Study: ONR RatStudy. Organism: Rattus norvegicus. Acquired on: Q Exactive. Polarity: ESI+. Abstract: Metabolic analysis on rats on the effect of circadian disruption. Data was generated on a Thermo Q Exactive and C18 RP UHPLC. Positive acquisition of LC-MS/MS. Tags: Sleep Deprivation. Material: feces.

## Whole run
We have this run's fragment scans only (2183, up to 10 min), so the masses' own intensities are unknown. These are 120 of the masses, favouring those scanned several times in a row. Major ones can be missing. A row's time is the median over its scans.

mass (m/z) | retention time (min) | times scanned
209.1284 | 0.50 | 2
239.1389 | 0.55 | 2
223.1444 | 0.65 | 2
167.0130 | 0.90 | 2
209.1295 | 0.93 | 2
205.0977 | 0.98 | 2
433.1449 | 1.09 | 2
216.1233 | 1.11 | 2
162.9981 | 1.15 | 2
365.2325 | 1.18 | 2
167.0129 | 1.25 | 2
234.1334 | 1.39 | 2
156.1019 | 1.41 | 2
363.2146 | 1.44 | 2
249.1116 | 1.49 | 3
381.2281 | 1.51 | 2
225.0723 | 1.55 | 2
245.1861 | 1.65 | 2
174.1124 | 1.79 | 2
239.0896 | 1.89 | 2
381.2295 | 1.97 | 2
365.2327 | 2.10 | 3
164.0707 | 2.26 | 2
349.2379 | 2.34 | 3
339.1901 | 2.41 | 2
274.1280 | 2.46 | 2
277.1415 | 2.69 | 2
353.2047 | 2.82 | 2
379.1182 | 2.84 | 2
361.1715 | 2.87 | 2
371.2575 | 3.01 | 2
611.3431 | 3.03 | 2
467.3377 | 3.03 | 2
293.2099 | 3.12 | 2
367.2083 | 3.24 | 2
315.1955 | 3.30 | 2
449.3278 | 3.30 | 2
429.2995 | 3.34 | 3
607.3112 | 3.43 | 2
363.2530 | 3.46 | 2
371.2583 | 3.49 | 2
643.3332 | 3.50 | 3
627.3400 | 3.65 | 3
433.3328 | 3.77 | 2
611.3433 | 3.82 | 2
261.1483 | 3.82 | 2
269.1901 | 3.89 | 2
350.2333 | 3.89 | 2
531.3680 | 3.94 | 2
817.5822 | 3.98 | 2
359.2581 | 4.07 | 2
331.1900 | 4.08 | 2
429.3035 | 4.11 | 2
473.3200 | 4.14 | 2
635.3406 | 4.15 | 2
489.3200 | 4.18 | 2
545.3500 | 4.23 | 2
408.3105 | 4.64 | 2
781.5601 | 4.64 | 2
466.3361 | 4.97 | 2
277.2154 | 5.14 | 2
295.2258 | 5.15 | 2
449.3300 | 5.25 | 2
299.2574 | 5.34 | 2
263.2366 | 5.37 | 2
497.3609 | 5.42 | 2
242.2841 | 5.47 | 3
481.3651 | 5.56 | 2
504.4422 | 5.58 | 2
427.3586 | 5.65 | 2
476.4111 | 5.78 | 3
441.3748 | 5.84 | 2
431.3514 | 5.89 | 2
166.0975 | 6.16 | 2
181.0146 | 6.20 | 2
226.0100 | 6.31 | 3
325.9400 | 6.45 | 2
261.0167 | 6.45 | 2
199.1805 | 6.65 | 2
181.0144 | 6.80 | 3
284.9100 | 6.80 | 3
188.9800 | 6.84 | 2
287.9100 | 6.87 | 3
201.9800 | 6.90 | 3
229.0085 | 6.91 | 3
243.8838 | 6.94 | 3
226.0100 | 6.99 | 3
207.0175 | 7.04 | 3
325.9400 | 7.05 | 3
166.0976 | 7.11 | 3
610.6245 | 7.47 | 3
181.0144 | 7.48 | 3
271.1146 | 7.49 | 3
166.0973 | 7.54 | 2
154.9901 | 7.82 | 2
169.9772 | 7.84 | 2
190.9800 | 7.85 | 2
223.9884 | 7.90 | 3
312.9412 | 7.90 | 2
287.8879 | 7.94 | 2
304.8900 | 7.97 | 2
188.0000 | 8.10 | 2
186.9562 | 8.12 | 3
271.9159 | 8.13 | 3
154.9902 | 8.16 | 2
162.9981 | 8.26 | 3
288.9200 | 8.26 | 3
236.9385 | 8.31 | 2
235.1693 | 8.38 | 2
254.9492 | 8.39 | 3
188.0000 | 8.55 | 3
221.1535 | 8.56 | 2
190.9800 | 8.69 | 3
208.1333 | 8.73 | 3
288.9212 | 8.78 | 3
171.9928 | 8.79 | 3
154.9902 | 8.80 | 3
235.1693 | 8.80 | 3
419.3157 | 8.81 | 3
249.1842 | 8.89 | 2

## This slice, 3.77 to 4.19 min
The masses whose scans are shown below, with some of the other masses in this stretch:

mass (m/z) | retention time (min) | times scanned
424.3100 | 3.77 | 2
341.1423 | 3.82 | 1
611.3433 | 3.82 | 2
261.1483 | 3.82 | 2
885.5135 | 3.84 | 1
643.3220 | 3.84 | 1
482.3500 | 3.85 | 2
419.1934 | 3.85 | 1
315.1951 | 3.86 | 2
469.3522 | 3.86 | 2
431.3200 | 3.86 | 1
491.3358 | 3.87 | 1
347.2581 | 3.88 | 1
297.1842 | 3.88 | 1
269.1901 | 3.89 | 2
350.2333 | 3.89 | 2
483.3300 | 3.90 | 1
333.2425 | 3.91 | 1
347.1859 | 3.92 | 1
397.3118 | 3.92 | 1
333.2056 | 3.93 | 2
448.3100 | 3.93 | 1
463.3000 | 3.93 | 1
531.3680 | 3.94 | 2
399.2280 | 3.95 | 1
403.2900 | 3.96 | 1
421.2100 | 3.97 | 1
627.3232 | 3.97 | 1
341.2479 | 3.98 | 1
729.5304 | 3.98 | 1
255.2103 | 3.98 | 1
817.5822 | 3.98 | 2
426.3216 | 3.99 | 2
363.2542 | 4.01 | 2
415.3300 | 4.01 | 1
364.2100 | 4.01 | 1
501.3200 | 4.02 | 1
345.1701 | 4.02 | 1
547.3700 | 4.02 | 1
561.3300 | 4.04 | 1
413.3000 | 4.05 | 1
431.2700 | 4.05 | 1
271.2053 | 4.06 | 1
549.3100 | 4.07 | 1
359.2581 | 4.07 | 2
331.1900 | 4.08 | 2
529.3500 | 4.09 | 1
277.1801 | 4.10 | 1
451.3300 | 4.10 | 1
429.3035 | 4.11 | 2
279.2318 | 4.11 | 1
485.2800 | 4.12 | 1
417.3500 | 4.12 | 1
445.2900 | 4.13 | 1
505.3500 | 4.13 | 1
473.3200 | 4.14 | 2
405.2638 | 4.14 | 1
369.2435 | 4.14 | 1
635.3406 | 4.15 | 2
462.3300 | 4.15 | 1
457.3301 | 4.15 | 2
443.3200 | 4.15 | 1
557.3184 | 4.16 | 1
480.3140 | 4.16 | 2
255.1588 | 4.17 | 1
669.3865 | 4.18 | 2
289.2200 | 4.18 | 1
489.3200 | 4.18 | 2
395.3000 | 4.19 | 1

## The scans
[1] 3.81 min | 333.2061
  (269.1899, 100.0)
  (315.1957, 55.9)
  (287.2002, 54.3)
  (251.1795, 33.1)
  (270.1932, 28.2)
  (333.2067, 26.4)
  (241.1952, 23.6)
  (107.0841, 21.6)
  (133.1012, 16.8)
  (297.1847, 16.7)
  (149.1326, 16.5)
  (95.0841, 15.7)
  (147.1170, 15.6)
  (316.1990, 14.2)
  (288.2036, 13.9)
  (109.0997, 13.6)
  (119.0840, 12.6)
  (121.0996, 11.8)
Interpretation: Likely formula C20H28O4 ([M+H]+, ion C20H29O4+). (p = 0.93).
Peak assignments:
  147.1170 C11H15+
  149.1326 C11H17+
  241.1952 C18H25+ loss of C2H4O4
  251.1795 C19H23+
  269.1899 C19H25O+ loss of CH2O2 + H2O
  287.2002 C19H27O2+ loss of CH2O2
  297.1847 C20H25O2+ loss of 2 H2O
  315.1957 C20H27O3+ loss of H2O
  333.2067 C20H29O4+ (precursor)

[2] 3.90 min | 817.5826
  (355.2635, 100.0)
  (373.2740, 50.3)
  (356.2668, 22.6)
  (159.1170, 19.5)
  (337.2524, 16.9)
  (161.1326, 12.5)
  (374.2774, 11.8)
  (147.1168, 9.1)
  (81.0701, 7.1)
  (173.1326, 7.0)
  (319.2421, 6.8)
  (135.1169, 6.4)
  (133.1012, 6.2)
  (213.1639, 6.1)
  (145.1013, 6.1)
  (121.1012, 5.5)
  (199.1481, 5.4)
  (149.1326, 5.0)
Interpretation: The ion is C48H81O10+. (p = 1.00). Likely class: Steroids and steroid derivatives.
Peak assignments:
  81.0701 C6H9+
  135.1169 C10H15+
  145.1013 C11H13+
  147.1168 C11H15+
  149.1326 C11H17+
  159.1170 C12H15+
  161.1326 C12H17+
  173.1326 C13H17+
  199.1481 C15H19+
  213.1639 C16H21+
  319.2421 C24H31+
  337.2524 C24H33O+
  355.2635 C24H35O2+
  373.2740 C24H37O3+

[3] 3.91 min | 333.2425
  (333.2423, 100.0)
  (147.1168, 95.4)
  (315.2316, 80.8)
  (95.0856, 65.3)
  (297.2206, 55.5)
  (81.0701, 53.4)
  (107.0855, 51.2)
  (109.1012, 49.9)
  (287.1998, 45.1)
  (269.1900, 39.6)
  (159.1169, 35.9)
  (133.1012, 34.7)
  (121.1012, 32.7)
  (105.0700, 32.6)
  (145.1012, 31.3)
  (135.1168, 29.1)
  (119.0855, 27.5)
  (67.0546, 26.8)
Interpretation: Likely formula C21H32O3 ([M+H]+, ion C21H33O3+). (p = 0.85). Likely class: Steroids and steroid derivatives.
Peak assignments:
  67.0546 C5H7+
  81.0701 C6H9+
  95.0856 C7H11+
  105.0700 C8H9+
  107.0855 C8H11+
  109.1012 C8H13+
  119.0855 C9H11+
  135.1168 C10H15+
  145.1012 C11H13+
  147.1168 C11H15+
  159.1169 C12H15+
  269.1900 C19H25O+
  287.1998 C19H27O2+ loss of C2H6O
  297.2206 C21H29O+ loss of 2 H2O
  315.2316 C21H31O2+ loss of H2O
  333.2423 C21H33O3+ (precursor)

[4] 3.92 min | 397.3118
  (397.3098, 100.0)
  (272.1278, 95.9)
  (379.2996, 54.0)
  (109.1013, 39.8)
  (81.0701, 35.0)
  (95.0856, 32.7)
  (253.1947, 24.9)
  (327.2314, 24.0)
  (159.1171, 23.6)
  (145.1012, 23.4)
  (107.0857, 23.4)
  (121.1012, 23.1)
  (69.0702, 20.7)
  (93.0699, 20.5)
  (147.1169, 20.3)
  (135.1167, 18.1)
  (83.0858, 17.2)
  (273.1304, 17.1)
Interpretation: The ion is C27H41O2+. (p = 1.00). Likely class: Steroids and steroid derivatives.
Peak assignments:
  69.0702 C5H9+
  81.0701 C6H9+
  83.0858 C6H11+
  93.0699 C7H9+
  95.0856 C7H11+
  107.0857 C8H11+
  109.1013 C8H13+
  135.1167 C10H15+
  145.1012 C11H13+
  147.1169 C11H15+
  159.1171 C12H15+
  253.1947 C19H25+
  327.2314 C22H31O2+ loss of C5H10
  379.2996 C27H39O+ loss of H2O
  397.3098 C27H41O2+ (precursor)

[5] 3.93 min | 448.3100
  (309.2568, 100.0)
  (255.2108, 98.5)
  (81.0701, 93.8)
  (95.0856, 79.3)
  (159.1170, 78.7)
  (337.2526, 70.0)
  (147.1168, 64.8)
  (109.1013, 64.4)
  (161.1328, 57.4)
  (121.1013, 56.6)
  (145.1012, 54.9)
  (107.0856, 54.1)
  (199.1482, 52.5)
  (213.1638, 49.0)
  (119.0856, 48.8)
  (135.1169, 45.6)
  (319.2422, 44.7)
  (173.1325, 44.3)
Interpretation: By mass alone: 173.1325 C13H17+, 161.1328 C12H17+, 159.1170 C12H15+, 147.1168 C11H15+, 145.1012 C11H13+, 135.1169 C10H15+, 119.0856 C9H11+, 109.1013 C8H13+, 107.0856 C8H11+, 95.0856 C7H11+, 81.0701 C6H9+. Formula: undetermined. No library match.

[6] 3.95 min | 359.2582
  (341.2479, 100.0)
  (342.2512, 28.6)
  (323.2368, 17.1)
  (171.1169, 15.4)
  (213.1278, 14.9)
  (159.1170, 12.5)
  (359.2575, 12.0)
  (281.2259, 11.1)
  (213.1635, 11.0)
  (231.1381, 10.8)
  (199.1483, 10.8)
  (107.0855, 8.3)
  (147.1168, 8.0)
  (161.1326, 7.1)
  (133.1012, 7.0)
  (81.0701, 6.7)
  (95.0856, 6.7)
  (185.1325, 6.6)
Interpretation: The ion is C23H35O3+. (p = 1.00). Likely class: Steroids and steroid derivatives.
Peak assignments:
  81.0701 C6H9+
  95.0856 C7H11+
  107.0855 C8H11+
  147.1168 C11H15+
  159.1170 C12H15+
  161.1326 C12H17+
  171.1169 C13H15+
  185.1325 C14H17+
  199.1483 C15H19+
  213.1278 C15H17O+
  213.1635 C16H21+
  231.1381 C15H19O2+
  281.2259 C21H29+ loss of C2H6O3
  323.2368 C23H31O+ loss of 2 H2O
  341.2479 C23H33O2+ loss of H2O
  359.2575 C23H35O3+ (precursor)

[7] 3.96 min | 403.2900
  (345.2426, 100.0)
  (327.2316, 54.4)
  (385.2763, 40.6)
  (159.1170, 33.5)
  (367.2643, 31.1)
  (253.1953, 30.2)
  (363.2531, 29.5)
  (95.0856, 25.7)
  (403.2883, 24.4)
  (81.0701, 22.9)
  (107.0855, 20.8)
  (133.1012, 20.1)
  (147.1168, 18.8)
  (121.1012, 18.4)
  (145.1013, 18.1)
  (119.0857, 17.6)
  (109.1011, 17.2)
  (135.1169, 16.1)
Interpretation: By mass alone: 159.1170 C12H15+, 147.1168 C11H15+, 145.1013 C11H13+, 135.1169 C10H15+, 119.0857 C9H11+, 109.1011 C8H13+, 107.0855 C8H11+, 95.0856 C7H11+, 81.0701 C6H9+. Formula: undetermined. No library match.

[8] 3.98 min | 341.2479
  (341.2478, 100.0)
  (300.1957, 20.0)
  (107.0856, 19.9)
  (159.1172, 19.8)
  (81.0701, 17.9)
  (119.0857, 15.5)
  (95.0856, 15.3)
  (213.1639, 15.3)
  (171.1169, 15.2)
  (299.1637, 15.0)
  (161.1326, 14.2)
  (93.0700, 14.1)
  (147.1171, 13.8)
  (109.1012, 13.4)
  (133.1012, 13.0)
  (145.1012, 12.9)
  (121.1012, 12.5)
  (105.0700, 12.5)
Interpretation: The ion is C23H33O2+. (p = 1.00). Likely class: Steroids and steroid derivatives.
Peak assignments:
  81.0701 C6H9+
  93.0700 C7H9+
  95.0856 C7H11+
  105.0700 C8H9+
  107.0856 C8H11+
  109.1012 C8H13+
  119.0857 C9H11+
  145.1012 C11H13+
  147.1171 C11H15+
  159.1172 C12H15+
  161.1326 C12H17+
  171.1169 C13H15+
  213.1639 C16H21+
  341.2478 C23H33O2+ (precursor)

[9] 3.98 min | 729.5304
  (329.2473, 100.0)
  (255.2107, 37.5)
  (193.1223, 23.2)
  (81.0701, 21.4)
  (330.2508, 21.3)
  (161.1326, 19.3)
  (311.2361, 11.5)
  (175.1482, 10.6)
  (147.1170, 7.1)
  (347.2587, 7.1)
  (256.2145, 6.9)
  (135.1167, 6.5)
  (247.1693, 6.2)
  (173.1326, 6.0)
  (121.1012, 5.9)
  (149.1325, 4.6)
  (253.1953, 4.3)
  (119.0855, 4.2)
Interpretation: Tentative composition C44H73O8+. (p = 0.67). Likely class: Steroids and steroid derivatives.
Possible structures for C22H36O4 [2M+H]+ (probability):
  Dinordeoxycholic acid, CC(C(=O)O)C1CCC2C3CCC4CC(O)CCC4(C)C3CC(O)C12C (0.12)
  Bis-nor-chenodeoxycholic-acid, CC(C(=O)O)C1CCC2C3C(O)CC4CC(O)CCC4(C)C3CCC12C (0.09)
  something else (0.79)
Peak assignments:
  81.0701 C6H9+
  119.0855 C9H11+
  135.1167 C10H15+
  147.1170 C11H15+
  149.1325 C11H17+
  161.1326 C12H17+
  173.1326 C13H17+
  175.1482 C13H19+
  193.1223 C12H17O2+
  247.1693 C16H23O2+
  253.1953 C19H25+
  255.2107 C19H27+
  311.2361 C22H31O+
  329.2473 C22H33O2+
  347.2587 C22H35O3+

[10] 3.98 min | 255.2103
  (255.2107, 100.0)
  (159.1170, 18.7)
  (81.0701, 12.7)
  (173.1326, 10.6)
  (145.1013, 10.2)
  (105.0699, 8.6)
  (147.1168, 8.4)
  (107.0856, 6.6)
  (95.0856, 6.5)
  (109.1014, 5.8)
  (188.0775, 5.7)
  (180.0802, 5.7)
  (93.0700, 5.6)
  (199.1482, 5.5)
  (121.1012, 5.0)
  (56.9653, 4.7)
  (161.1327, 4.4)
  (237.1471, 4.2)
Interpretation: The ion is C19H27+. (p = 1.00). Likely class: Steroids and steroid derivatives.
Peak assignments:
  81.0701 C6H9+
  93.0700 C7H9+
  95.0856 C7H11+
  105.0699 C8H9+
  107.0856 C8H11+
  109.1014 C8H13+
  145.1013 C11H13+
  147.1168 C11H15+
  159.1170 C12H15+ loss of C7H12
  161.1327 C12H17+ loss of C7H10
  173.1326 C13H17+ loss of C6H10
  199.1482 C15H19+ loss of C4H8
  255.2107 C19H27+ (precursor)

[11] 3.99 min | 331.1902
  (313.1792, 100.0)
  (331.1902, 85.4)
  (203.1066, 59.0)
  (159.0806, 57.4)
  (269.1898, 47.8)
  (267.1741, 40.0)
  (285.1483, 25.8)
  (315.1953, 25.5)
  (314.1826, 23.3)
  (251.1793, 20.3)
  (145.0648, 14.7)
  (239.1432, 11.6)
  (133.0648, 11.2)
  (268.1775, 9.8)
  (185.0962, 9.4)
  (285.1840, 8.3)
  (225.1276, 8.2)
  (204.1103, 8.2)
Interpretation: The ion is C20H27O4+. (p = 1.00). Likely class: Prenol lipids.
Peak assignments:
  133.0648 C9H9O+
  145.0648 C10H9O+
  159.0806 C11H11O+
  185.0962 C13H13O+
  203.1066 C13H15O2+
  225.1276 C16H17O+
  239.1432 C17H19O+ loss of C3H8O3
  251.1793 C19H23+ loss of CH4O4
  267.1741 C19H23O+ loss of CH2O2 + H2O
  269.1898 C19H25O+ loss of CH2O3
  285.1483 C18H21O3+ loss of C2H6O
  285.1840 C19H25O2+ loss of CH2O2
  313.1792 C20H25O3+ loss of H2O
  331.1902 C20H27O4+ (precursor)

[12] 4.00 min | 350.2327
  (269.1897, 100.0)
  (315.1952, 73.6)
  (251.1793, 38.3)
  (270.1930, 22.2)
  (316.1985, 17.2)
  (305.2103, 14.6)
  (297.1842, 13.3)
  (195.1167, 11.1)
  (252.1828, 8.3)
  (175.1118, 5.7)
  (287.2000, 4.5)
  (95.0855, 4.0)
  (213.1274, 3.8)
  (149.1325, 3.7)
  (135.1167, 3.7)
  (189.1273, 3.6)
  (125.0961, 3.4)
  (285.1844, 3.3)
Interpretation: Comes out with scan 1, and the two masses fit one molecule, C20H28O4, as [M+H]+ there and [M+NH4]+ here. Tentatively CC(C)(O)c1ccc2c(c1)C(O)CC1C(C)(C(=O)O)CCCC21C or a related isomer (C20H28O4, [M+NH4]+). (p = 0.65).
Possible structures for C20H28O4 [M+NH4]+ (probability):
  CC(C)(O)c1ccc2c(c1)C(O)CC1C(C)(C(=O)O)CCCC21C (0.28)
  CC(CO)c1ccc2c(c1)C(O)CC1C(C)(C(=O)O)CCCC21C (0.12)
  1beta,7beta-Dihydroxydehydroabietic acid, CC(C)c1ccc2c(c1)C(O)CC1C(C)(C(=O)O)CCC(O)C21C (0.05)
  CC(C)(O)c1ccc2c(c1)CCC1C(C)(C(=O)O)CCC(O)C21C (0.03)
  CC(O)(CO)c1ccc2c(c1)CCC1C(C)(C(=O)O)CCCC21C (0.03)
  something else (0.49)
Peak assignments:
  95.0855 C7H11+
  175.1118 C12H15O+
  251.1793 C19H23+
  269.1897 C19H25O+
  287.2000 C19H27O2+ loss of CH5NO2
  297.1842 C20H25O2+ loss of 2 H2O + NH3
  305.2103 C19H29O3+ loss of CH3NO
  315.1952 C20H27O3+ loss of H2O + NH3

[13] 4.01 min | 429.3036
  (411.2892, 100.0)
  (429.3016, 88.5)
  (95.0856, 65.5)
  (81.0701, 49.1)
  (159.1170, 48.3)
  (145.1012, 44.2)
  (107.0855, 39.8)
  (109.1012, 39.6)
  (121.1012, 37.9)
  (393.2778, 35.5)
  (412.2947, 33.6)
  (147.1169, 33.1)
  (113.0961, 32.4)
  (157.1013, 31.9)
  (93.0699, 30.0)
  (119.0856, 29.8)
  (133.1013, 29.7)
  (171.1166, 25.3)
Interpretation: The ion is C27H41O4+. (p = 1.00). Likely class: Steroids and steroid derivatives.
Peak assignments:
  81.0701 C6H9+
  93.0699 C7H9+
  95.0856 C7H11+
  107.0855 C8H11+
  109.1012 C8H13+
  113.0961 C7H13O+
  119.0856 C9H11+
  145.1012 C11H13+
  147.1169 C11H15+
  157.1013 C12H13+
  159.1170 C12H15+
  171.1166 C13H15+
  393.2778 C27H37O2+ loss of 2 H2O
  411.2892 C27H39O3+ loss of H2O
  429.3016 C27H41O4+ (precursor)

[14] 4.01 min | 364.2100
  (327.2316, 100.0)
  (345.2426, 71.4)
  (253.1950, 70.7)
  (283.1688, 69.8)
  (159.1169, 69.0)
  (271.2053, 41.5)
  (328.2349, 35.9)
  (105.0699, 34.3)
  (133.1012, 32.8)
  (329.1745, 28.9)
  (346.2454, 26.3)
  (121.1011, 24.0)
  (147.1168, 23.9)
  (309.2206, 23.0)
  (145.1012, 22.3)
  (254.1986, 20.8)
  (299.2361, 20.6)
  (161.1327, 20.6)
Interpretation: Likely formula C20H26O5 ([M+NH4]+, ion C20H30NO5+). (p = 0.93).
Peak assignments:
  105.0699 C8H9+
  145.1012 C11H13+
  147.1168 C11H15+
  159.1169 C12H15+
  161.1327 C12H17+
  253.1950 C19H25+
  271.2053 C19H27O+ loss of CH3NO4
  283.1688 C19H23O2+
  329.1745 C20H25O4+ loss of H2O + NH3

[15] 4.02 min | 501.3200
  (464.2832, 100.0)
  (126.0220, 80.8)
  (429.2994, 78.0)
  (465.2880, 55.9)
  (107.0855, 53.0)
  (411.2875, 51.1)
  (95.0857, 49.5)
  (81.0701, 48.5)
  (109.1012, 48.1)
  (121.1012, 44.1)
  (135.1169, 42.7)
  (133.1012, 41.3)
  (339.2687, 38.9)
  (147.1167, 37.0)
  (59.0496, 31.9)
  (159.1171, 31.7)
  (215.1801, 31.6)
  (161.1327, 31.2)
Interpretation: Tentative composition C30H45O6+. A better scan would help confirm this. (p = 0.75).
Peak assignments:
  59.0496 C3H7O+
  81.0701 C6H9+
  95.0857 C7H11+
  107.0855 C8H11+
  109.1012 C8H13+
  135.1169 C10H15+
  147.1167 C11H15+
  159.1171 C12H15+
  161.1327 C12H17+
  215.1801 C16H23+
  339.2687 C24H35O+
  411.2875 C27H39O3+ loss of C3H6O3
  429.2994 C27H41O4+ loss of C3H4O2

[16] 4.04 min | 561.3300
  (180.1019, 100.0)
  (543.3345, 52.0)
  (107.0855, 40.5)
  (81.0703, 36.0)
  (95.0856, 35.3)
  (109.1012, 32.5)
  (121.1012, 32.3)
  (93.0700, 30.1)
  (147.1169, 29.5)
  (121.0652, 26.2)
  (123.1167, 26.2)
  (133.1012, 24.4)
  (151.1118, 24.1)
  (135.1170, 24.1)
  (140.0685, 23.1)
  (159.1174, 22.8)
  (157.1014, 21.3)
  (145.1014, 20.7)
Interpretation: By mass alone: 159.1174 C12H15+, 157.1014 C12H13+, 147.1169 C11H15+, 145.1014 C11H13+, 135.1170 C10H15+, 123.1167 C9H15+, 121.0652 C8H9O+, 109.1012 C8H13+, 107.0855 C8H11+, 95.0856 C7H11+, 93.0700 C7H9+, 81.0703 C6H9+. Formula: undetermined. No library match.

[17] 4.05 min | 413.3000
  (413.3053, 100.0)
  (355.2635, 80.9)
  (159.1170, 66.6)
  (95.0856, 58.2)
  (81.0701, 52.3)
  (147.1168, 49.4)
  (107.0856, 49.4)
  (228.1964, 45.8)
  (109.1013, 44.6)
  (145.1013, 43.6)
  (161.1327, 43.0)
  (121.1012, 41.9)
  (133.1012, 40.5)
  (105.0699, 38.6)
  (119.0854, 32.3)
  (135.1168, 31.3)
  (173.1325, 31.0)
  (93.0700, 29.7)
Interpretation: By mass alone: 173.1325 C13H17+, 161.1327 C12H17+, 159.1170 C12H15+, 147.1168 C11H15+, 145.1013 C11H13+, 135.1168 C10H15+, 119.0854 C9H11+, 109.1013 C8H13+, 107.0856 C8H11+, 105.0699 C8H9+, 95.0856 C7H11+, 93.0700 C7H9+, 81.0701 C6H9+. Ranked ion formulas (unconfirmed): C25H42NaO3+, score 0.14. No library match.

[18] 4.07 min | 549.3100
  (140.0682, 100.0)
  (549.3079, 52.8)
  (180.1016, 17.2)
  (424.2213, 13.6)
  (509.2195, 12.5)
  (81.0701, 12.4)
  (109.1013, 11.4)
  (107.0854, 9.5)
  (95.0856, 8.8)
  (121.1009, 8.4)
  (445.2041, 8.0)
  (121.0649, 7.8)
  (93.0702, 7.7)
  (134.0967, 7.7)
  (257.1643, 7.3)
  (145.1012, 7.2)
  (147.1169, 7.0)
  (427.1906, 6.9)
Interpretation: By mass alone: 147.1169 C11H15+, 145.1012 C11H13+, 134.0967 C9H12N+, 109.1013 C8H13+, 107.0854 C8H11+, 95.0856 C7H11+, 93.0702 C7H9+, 81.0701 C6H9+. Formula: undetermined. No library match.

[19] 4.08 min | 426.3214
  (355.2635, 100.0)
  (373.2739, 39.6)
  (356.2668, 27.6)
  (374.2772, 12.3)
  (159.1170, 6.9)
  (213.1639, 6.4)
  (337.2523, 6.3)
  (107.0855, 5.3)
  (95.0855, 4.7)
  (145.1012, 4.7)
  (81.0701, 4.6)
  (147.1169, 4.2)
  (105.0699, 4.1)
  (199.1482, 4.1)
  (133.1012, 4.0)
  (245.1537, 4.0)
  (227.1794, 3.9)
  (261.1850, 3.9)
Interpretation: C24H40O5, seen as [M+NH4]+. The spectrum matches cholic acid, CC(CCC(=O)O)C1CCC2C3C(O)CC4CC(O)CCC4(C)C3CC(O)C12C (MSI level 2). Belongs to Steroids and steroid derivatives.
Peak assignments:
  81.0701 C6H9+
  95.0855 C7H11+
  105.0699 C8H9+
  107.0855 C8H11+
  145.1012 C11H13+
  147.1169 C11H15+
  159.1170 C12H15+
  199.1482 C15H19+
  213.1639 C16H21+
  227.1794 C17H23+
  337.2523 C24H33O+
  355.2635 C24H35O2+
  373.2739 C24H37O3+ loss of 2 H2O + NH3

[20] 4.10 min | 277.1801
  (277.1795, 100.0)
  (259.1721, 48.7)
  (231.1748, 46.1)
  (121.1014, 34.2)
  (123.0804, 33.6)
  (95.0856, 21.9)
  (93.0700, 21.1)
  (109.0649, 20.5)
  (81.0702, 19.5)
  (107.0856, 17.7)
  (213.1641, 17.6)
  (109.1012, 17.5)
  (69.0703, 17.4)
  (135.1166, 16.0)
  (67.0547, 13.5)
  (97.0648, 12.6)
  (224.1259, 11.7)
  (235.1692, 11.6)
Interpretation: The ion is C17H25O3+. (p = 0.99).
Possible structures for C17H24O3 [M+H]+ (probability):
  13-Keto-8(14)-Podocarpen-18-oic acid, CC1(C(=O)O)CCCC2(C)C3CCC(=O)C=C3CCC12 (0.10)
  something else (0.90)
Peak assignments:
  67.0547 C5H7+
  69.0703 C5H9+
  81.0702 C6H9+
  93.0700 C7H9+
  95.0856 C7H11+
  97.0648 C6H9O+
  107.0856 C8H11+
  109.0649 C7H9O+
  109.1012 C8H13+
  123.0804 C8H11O+
  135.1166 C10H15+
  213.1641 C16H21+ loss of CH2O2 + H2O
  231.1748 C16H23O+ loss of CH2O2
  235.1692 C15H23O2+ loss of C2H2O
  277.1795 C17H25O3+ (precursor)

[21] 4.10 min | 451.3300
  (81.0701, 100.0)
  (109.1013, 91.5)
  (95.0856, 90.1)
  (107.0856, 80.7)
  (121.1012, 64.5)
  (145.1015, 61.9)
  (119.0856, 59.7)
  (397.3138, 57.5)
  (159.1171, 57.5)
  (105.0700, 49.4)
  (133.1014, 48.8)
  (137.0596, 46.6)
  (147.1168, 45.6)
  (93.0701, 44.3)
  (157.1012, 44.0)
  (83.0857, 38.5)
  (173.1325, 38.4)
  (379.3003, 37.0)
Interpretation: By mass alone: 173.1325 C13H17+, 159.1171 C12H15+, 157.1012 C12H13+, 147.1168 C11H15+, 145.1015 C11H13+, 119.0856 C9H11+, 109.1013 C8H13+, 107.0856 C8H11+, 105.0700 C8H9+, 95.0856 C7H11+, 93.0701 C7H9+, 83.0857 C6H11+, 81.0701 C6H9+. Ranked ion formulas (unconfirmed): C29H43N2O2+, score 0.13. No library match.

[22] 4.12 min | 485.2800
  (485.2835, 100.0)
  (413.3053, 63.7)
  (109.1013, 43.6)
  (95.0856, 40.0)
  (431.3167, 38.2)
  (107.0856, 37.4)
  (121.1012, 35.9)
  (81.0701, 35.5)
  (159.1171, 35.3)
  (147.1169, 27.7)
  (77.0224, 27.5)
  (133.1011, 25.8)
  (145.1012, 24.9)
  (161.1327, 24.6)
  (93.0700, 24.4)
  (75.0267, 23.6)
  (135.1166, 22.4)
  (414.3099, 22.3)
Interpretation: By mass alone: 161.1327 C12H17+, 159.1171 C12H15+, 147.1169 C11H15+, 145.1012 C11H13+, 135.1166 C10H15+, 109.1013 C8H13+, 107.0856 C8H11+, 95.0856 C7H11+, 93.0700 C7H9+, 81.0701 C6H9+, 77.0224 C2H5O3+. Formula: undetermined. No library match.

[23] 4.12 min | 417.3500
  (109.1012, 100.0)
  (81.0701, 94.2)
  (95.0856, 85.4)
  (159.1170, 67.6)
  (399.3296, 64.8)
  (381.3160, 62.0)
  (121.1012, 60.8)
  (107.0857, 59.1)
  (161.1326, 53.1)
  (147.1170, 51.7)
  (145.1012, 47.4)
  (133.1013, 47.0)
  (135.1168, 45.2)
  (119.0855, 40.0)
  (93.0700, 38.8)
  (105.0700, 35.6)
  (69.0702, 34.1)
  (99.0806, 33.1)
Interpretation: By mass alone: 161.1326 C12H17+, 159.1170 C12H15+, 147.1170 C11H15+, 145.1012 C11H13+, 135.1168 C10H15+, 119.0855 C9H11+, 109.1012 C8H13+, 107.0857 C8H11+, 105.0700 C8H9+, 95.0856 C7H11+, 93.0700 C7H9+, 81.0701 C6H9+, 69.0702 C5H9+. Ranked ion formulas (unconfirmed): C31H45+, score 0.12. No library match.

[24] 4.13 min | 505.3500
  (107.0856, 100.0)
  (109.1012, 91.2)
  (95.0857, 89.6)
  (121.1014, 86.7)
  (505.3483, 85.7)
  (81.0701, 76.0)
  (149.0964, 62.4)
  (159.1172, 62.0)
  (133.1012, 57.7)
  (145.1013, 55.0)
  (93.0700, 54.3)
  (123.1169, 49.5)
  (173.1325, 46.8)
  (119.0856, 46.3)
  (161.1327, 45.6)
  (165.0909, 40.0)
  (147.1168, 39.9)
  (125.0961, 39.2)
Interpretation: Ranked ion formulas (unconfirmed): C30H49O6+, score 0.71; C25H49N2O8+, score 0.13; C28H50NaO6+, score 0.09. The first would be C30H48O6 as [M+H]+. Assuming C30H49O6+: assigned product ions: 173.1325 C13H17+, 165.0909 C10H13O2+, 161.1327 C12H17+, 159.1172 C12H15+, 149.0964 C10H13O+, 147.1168 C11H15+, 145.1013 C11H13+, 125.0961 C8H13O+, 123.1169 C9H15+, 119.0856 C9H11+, 109.1012 C8H13+, 107.0856 C8H11+, 95.0857 C7H11+, 93.0700 C7H9+, 81.0701 C6H9+. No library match.

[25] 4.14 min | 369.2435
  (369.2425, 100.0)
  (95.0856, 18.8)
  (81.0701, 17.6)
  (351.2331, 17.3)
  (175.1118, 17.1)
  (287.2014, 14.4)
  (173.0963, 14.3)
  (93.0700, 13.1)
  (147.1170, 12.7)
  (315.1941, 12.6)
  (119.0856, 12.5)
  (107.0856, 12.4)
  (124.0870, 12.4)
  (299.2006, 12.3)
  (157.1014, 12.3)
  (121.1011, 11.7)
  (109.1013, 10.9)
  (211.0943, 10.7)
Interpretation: Tentative composition C24H33O3+. A better scan would help confirm this. (p = 0.79).
Peak assignments:
  81.0701 C6H9+
  93.0700 C7H9+
  95.0856 C7H11+
  107.0856 C8H11+
  109.1013 C8H13+
  119.0856 C9H11+
  147.1170 C11H15+
  157.1014 C12H13+
  173.0963 C12H13O+
  175.1118 C12H15O+
  287.2014 C19H27O2+ loss of C5H6O
  299.2006 C20H27O2+ loss of C4H6O
  315.1941 C20H27O3+ loss of C4H6
  351.2331 C24H31O2+ loss of H2O
  369.2425 C24H33O3+ (precursor)

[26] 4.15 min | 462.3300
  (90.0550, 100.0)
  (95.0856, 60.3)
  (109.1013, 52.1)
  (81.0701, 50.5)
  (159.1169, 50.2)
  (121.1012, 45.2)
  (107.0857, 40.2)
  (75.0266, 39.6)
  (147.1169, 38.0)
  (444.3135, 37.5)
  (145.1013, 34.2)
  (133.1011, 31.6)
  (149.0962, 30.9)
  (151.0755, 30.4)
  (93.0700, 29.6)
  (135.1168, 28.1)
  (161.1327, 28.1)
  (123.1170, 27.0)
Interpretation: By mass alone: 161.1327 C12H17+, 159.1169 C12H15+, 147.1169 C11H15+, 145.1013 C11H13+, 135.1168 C10H15+, 123.1170 C9H15+, 109.1013 C8H13+, 107.0857 C8H11+, 95.0856 C7H11+, 93.0700 C7H9+, 90.0550 C3H8NO2+, 81.0701 C6H9+. Formula: undetermined. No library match.

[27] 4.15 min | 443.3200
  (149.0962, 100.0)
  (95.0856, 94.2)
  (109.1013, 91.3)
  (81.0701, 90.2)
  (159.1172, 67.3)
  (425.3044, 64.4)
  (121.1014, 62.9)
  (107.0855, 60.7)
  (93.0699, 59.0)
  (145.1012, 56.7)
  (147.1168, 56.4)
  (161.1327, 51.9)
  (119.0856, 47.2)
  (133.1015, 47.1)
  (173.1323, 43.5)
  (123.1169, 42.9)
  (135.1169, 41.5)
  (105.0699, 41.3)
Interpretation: By mass alone: 173.1323 C13H17+, 161.1327 C12H17+, 159.1172 C12H15+, 147.1168 C11H15+, 145.1012 C11H13+, 135.1169 C10H15+, 123.1169 C9H15+, 119.0856 C9H11+, 109.1013 C8H13+, 107.0855 C8H11+, 105.0699 C8H9+, 95.0856 C7H11+, 93.0699 C7H9+, 81.0701 C6H9+. Formula: undetermined. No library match.

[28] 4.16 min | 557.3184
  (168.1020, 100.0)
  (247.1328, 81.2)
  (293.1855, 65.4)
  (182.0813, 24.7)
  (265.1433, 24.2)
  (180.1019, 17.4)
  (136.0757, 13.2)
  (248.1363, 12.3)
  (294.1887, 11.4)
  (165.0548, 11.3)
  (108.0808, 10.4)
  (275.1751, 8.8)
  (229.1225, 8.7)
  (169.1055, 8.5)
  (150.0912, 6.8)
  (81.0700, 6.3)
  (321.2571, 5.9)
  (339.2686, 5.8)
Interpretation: By mass alone: 108.0808 C7H10N+, 81.0700 C6H9+. Formula: undetermined. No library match.

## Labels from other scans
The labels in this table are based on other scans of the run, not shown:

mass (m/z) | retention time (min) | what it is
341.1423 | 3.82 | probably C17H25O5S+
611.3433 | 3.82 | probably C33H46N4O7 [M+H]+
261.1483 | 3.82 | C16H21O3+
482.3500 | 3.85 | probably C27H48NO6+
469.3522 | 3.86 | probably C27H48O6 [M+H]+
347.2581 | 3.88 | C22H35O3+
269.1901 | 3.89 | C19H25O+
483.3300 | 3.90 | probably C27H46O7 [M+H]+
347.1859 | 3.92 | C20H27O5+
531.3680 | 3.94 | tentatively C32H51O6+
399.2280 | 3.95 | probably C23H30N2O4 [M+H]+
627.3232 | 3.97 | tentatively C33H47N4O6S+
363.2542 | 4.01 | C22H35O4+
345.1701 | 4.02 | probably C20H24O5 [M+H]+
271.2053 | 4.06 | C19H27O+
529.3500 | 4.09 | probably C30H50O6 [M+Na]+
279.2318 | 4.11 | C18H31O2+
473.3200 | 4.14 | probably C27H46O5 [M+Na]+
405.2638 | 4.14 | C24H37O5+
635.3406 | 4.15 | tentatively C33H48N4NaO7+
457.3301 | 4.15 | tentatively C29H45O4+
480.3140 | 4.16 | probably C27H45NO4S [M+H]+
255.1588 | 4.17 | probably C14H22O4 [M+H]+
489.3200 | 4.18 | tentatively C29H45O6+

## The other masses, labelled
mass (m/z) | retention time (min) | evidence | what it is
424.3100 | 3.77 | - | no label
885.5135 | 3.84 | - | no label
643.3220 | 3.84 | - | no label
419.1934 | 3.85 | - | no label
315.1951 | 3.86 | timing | probably [M+H-H2O]+ of the molecule that gives 350.2333 (C20H28O4)
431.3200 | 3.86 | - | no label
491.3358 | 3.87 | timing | probably [M+Na]+ of the molecule that gives 469.3522 (C27H48O6)
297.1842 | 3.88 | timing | probably [M+H-2H2O]+ of the molecule that gives 350.2333 (C20H28O4)
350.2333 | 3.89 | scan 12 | tentatively CC(C)(O)c1ccc2c(c1)C(O)CC1C(C)(C(=O)O)CCCC21C or an isomer, C20H28O4 [M+NH4]+
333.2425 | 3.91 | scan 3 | probably C21H32O3 [M+H]+
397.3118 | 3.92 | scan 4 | C27H41O2+
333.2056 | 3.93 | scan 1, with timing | probably [M+H]+ of the molecule that gives 350.2333 (C20H28O4)
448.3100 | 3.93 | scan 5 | no label
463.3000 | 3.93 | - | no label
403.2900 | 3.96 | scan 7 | no label
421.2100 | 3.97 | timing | probably [M+Na]+ of the molecule that gives 399.2280 (C23H30N2O4)
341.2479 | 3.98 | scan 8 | C23H33O2+
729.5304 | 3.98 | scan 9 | tentatively C44H73O8+
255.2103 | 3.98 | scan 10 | C19H27+
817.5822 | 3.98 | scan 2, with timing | probably [2M+H]+ of the molecule that gives 426.3216 (putatively cholic acid)
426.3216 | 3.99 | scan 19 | putatively cholic acid, C24H40O5 [M+NH4]+
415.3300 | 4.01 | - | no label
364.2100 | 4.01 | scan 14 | probably C20H26O5 [M+NH4]+
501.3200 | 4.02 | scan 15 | tentatively C30H45O6+
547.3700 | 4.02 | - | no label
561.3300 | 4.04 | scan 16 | no label
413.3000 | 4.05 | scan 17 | no label
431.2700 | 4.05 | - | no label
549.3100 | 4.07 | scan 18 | no label
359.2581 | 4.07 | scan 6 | C23H35O3+
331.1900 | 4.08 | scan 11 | C20H27O4+
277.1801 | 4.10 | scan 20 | C17H25O3+
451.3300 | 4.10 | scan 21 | no label
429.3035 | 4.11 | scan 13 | C27H41O4+
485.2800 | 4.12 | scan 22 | no label
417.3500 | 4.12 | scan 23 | no label
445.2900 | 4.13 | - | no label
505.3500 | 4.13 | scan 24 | no label
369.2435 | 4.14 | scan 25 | tentatively C24H33O3+
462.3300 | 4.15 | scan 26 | no label
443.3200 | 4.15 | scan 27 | no label
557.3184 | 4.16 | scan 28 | no label
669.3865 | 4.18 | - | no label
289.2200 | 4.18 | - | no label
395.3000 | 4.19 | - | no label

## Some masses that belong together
- At 3.86 min, 2 masses probably come from one molecule, C27H48O6: 469.3522 [M+H]+ and 491.3358 [M+Na]+.
- At 3.89 min, 4 masses probably come from one molecule, tentatively CC(C)(O)c1ccc2c(c1)C(O)CC1C(C)(C(=O)O)CCCC21C or an isomer (C20H28O4): 350.2333 [M+NH4]+, 333.2056 [M+H]+, 315.1951 [M+H-H2O]+ and 297.1842 [M+H-2H2O]+.
- At 3.95 min, 2 masses probably come from one molecule, C23H30N2O4: 399.2280 [M+H]+ and 421.2100 [M+Na]+.
- At 3.99 min, 2 masses probably come from one molecule, putatively cholic acid (C24H40O5): 426.3216 [M+NH4]+ and 817.5822 [2M+H]+.